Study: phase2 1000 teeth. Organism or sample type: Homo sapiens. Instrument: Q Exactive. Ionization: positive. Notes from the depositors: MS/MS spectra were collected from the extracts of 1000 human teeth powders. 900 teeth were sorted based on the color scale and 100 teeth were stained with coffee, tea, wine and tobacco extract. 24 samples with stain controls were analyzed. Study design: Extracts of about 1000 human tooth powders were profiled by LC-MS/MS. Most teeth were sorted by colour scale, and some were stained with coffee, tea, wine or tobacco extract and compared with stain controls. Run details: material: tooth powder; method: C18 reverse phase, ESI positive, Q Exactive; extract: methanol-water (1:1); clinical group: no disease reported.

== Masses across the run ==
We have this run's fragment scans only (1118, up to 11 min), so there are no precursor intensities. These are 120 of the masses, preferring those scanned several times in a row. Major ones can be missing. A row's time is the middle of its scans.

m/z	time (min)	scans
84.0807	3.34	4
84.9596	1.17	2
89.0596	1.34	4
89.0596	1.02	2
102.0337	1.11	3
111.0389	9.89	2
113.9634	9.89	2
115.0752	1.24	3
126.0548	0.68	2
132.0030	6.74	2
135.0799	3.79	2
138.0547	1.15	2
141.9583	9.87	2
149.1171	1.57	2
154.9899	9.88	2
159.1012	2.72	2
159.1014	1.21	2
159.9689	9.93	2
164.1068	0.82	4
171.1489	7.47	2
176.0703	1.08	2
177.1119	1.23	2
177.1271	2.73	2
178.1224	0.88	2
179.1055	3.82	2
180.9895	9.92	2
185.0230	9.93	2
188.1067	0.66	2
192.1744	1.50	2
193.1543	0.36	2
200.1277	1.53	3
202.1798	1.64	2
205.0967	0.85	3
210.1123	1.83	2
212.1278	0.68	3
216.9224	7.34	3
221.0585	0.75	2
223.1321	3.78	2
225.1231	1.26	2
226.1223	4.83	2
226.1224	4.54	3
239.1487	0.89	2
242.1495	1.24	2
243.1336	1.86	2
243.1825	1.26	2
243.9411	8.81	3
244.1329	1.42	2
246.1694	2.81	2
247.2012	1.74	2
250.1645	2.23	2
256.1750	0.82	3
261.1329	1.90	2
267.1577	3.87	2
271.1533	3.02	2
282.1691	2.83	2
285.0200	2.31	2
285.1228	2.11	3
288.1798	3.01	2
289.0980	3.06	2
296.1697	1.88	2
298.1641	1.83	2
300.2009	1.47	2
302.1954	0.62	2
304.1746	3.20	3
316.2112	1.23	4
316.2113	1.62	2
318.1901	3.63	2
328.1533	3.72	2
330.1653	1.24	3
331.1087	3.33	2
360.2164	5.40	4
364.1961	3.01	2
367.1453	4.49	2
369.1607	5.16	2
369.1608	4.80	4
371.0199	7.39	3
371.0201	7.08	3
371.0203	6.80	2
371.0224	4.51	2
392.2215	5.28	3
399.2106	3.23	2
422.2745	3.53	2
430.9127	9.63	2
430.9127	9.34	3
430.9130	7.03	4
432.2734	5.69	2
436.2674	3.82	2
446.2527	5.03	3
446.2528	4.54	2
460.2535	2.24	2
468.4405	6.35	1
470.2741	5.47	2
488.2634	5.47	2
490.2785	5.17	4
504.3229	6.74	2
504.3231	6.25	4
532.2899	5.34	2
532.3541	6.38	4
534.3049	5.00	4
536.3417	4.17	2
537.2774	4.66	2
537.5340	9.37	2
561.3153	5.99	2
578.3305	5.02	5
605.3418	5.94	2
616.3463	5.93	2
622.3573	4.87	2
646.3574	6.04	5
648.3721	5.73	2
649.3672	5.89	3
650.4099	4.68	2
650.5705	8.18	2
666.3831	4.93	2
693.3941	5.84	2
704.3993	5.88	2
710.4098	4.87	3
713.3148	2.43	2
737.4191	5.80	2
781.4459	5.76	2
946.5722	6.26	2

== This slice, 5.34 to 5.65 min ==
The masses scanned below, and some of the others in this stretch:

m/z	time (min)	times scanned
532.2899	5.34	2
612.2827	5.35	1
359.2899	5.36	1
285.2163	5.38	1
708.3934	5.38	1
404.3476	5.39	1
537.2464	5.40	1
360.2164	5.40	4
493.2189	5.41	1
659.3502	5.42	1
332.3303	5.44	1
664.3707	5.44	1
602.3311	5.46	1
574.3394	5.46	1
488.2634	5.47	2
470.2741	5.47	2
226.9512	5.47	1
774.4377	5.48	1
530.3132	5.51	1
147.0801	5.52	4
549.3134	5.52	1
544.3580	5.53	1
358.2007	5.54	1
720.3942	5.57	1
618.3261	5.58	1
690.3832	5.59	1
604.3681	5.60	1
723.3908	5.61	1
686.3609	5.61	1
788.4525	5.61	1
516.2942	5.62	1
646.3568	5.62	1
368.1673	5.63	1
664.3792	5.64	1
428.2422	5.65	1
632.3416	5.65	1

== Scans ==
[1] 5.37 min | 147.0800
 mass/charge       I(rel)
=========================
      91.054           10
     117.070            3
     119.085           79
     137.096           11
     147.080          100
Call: Composition C10H11O+; not identified further.

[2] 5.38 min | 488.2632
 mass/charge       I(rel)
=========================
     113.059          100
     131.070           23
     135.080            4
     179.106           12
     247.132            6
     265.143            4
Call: Composition C27H38NO7+; not identified further. Likely class: Benzene and substituted derivatives.

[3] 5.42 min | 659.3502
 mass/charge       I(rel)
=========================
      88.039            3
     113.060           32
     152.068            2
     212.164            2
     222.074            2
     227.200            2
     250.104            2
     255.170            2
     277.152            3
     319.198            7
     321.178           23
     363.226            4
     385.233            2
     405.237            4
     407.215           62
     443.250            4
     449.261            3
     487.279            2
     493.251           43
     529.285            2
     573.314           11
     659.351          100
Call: Likely formula C33H52N2O10 ([M+Na]+, ion C33H52N2NaO10+).

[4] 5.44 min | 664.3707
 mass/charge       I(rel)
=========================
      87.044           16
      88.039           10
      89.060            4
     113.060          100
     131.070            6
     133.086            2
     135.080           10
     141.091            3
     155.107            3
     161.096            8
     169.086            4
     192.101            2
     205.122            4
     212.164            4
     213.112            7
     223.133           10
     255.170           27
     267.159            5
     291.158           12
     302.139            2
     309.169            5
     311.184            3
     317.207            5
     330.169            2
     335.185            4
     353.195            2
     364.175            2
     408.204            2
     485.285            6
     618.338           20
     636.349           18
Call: Ion formula probably C35H54NO11+. This ion alone may not settle the call.

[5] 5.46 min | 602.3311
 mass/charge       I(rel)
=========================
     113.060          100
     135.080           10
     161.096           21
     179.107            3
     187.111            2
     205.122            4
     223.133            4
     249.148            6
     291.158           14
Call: Tentatively C=C(C)C(=O)OCCOCCOCCOc1ccc(C(C)(C)c2ccc(OCCOCCOC(=O)C(=C)C)cc2)cc1 (C33H44O9, [M+NH4]+).
Possible structures for C33H44O9 [M+NH4]+ (probability):
C=C(C)C(=O)OCCOCCOCCOc1ccc(C(C)(C)c2ccc(OCCOCCOC(=O)C(=C)C)cc2)cc1 0.68
none of these 0.32

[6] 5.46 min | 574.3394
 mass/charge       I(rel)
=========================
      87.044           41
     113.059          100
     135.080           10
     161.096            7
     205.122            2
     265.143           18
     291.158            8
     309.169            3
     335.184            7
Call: Low-mass fragments fit 135.080 C9H11O+, 113.059 C6H9O2+, 87.044 C4H7O2+. Tentative formulas, best first: C29H52NO8S+ 0.85. The first would be C29H51NO8S as [M+H]+. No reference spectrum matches.

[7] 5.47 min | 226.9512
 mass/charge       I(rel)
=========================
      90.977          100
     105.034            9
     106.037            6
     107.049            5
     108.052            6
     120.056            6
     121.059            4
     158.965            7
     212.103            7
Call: Likely salt cluster ion. This scan alone may not settle the call.

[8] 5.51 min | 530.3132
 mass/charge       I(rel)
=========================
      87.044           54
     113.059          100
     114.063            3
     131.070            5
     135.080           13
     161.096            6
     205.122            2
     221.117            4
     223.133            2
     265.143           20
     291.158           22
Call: Low-mass fragments fit 135.080 C9H11O+, 113.059 C6H9O2+, 87.044 C4H7O2+. Tentative formulas, best first: C27H48NO7S+ 0.84. The first would be C27H47NO7S as [M+H]+. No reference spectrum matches.

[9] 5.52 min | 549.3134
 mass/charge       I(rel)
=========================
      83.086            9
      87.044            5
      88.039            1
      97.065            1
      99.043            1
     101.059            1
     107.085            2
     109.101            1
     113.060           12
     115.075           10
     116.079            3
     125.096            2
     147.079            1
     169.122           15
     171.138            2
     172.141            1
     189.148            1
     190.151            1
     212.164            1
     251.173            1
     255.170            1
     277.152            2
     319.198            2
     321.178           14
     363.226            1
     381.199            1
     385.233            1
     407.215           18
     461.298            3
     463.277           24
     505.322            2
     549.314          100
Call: Likely formula C27H46N2O8 ([M+Na]+, ion C27H46N2NaO8+).

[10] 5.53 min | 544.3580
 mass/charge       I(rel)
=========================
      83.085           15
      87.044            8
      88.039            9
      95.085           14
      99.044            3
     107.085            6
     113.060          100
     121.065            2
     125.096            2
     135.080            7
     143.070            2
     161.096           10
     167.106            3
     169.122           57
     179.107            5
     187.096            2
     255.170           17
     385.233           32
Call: Comes out with scan 9, and together they fit one molecule, C27H46N2O8, as [M+Na]+ there and [M+NH4]+ here. That would make the ion C27H50N3O8+.

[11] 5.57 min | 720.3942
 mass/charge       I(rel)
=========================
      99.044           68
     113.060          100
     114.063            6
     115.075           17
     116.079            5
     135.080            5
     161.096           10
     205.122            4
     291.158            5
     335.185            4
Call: Ion formula probably C38H58NO12+.

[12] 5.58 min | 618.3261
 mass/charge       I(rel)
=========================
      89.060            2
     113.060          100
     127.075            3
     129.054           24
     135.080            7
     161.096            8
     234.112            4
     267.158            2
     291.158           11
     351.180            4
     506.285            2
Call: [M+NH4]+ of C33H44O10; a weak lead is C=C(C)C(=O)OCCOCC(O)COc1ccc(C(C)(C)c2ccc(OCC(O)COCCOC(=O)C(=C)C)cc2)cc1 or something close to it. Likely class: Benzene and substituted derivatives.

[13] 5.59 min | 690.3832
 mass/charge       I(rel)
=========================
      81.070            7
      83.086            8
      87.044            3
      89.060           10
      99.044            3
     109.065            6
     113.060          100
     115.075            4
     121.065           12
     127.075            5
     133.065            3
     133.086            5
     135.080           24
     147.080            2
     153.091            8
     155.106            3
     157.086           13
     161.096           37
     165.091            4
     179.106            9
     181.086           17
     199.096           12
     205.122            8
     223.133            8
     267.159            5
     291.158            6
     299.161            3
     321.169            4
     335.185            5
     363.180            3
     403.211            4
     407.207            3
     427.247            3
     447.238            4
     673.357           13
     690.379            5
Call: Losses from the precursor: NH3 to 673.357. Ion formula probably C37H56NO11+.

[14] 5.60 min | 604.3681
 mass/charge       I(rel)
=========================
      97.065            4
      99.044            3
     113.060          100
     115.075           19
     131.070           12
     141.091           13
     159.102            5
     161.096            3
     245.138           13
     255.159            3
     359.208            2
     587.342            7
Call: Likely formula C30H50O11 ([M+NH4]+, ion C30H54NO11+).

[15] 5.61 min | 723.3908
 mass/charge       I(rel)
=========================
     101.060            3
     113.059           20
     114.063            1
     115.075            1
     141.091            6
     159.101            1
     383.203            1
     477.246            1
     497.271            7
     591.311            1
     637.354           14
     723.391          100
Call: Low-mass fragments fit 141.091 C8H13O2+, 115.075 C6H11O2+, 113.059 C6H9O2+, 101.060 C5H9O2+. Tentative formulas, best first: C42H59O8S+ 0.50; C36H60NaO13+ 0.30. The first would be C42H58O8S as [M+H]+. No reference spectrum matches.

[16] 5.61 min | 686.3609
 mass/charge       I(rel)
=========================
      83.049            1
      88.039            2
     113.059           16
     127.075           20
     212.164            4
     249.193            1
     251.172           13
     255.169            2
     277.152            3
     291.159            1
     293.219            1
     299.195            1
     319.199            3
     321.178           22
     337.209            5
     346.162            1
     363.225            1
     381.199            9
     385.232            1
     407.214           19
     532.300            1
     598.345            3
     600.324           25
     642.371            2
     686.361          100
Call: Low-mass fragments fit 127.075 C7H11O2+, 113.059 C6H9O2+, 88.039 C3H6NO2+. No formula scored well. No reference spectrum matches.

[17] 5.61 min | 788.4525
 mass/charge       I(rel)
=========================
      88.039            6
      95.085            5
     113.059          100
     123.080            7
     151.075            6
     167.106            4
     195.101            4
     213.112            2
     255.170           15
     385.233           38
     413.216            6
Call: Low-mass fragments fit 123.080 C8H11O+, 113.059 C6H9O2+, 95.085 C7H11+, 88.039 C3H6NO2+. No formula scored well. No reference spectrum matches.

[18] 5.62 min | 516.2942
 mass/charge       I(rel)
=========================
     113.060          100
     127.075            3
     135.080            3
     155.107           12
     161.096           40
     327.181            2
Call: Ion formula probably C29H42NO7+. This ion alone may not settle the call.

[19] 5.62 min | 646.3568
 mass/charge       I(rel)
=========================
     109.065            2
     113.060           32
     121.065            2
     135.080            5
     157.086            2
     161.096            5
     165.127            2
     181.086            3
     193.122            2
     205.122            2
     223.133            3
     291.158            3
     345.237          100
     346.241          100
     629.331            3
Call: Ion formula probably C35H52NO10+. This scan alone may not settle the call.

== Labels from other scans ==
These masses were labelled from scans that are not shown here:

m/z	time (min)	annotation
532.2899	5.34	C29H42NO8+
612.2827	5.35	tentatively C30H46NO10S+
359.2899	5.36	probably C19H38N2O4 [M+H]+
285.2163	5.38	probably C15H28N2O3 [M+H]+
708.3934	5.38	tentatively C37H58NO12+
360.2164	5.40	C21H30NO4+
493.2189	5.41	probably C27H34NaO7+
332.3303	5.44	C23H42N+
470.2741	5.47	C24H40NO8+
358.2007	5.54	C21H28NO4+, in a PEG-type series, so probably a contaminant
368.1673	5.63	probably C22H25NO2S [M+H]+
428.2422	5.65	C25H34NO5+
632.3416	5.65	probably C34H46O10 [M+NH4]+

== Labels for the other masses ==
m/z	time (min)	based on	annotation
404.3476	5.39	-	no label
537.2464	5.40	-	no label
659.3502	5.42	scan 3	probably C33H52N2O10 [M+Na]+
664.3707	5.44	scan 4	tentatively C35H54NO11+
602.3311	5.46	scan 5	tentatively C=C(C)C(=O)OCCOCCOCCOc1ccc(C(C)(C)c2ccc(OCCOCCOC(=O)C(=C)C)cc2)cc1, C33H44O9 [M+NH4]+, usually a lab contaminant
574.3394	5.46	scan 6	no label
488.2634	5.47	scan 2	C27H38NO7+
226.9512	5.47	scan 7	probably a salt cluster ion
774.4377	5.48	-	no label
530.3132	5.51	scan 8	no label
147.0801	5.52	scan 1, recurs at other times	C10H11O+ (perhaps background, or a peak's tail)
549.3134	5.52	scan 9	probably C27H46N2O8 [M+Na]+
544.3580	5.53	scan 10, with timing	probably [M+NH4]+ of the molecule that gives 549.3134 (C27H46N2O8)
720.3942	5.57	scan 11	tentatively C38H58NO12+
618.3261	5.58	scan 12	tentatively C=C(C)C(=O)OCCOCC(O)COc1ccc(C(C)(C)c2ccc(OCC(O)COCCOC(=O)C(=C)C)cc2)cc1 or an isomer, C33H44O10 [M+NH4]+
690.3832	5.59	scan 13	tentatively C37H56NO11+
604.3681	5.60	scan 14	probably C30H50O11 [M+NH4]+
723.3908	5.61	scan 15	no label
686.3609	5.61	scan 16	no label
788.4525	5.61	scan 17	no label
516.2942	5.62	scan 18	tentatively C29H42NO7+
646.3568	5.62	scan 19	tentatively C35H52NO10+
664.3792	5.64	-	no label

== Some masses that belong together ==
- At 5.52 min, 2 masses probably come from one molecule, C27H46N2O8: 549.3134 [M+Na]+ and 544.3580 [M+NH4]+.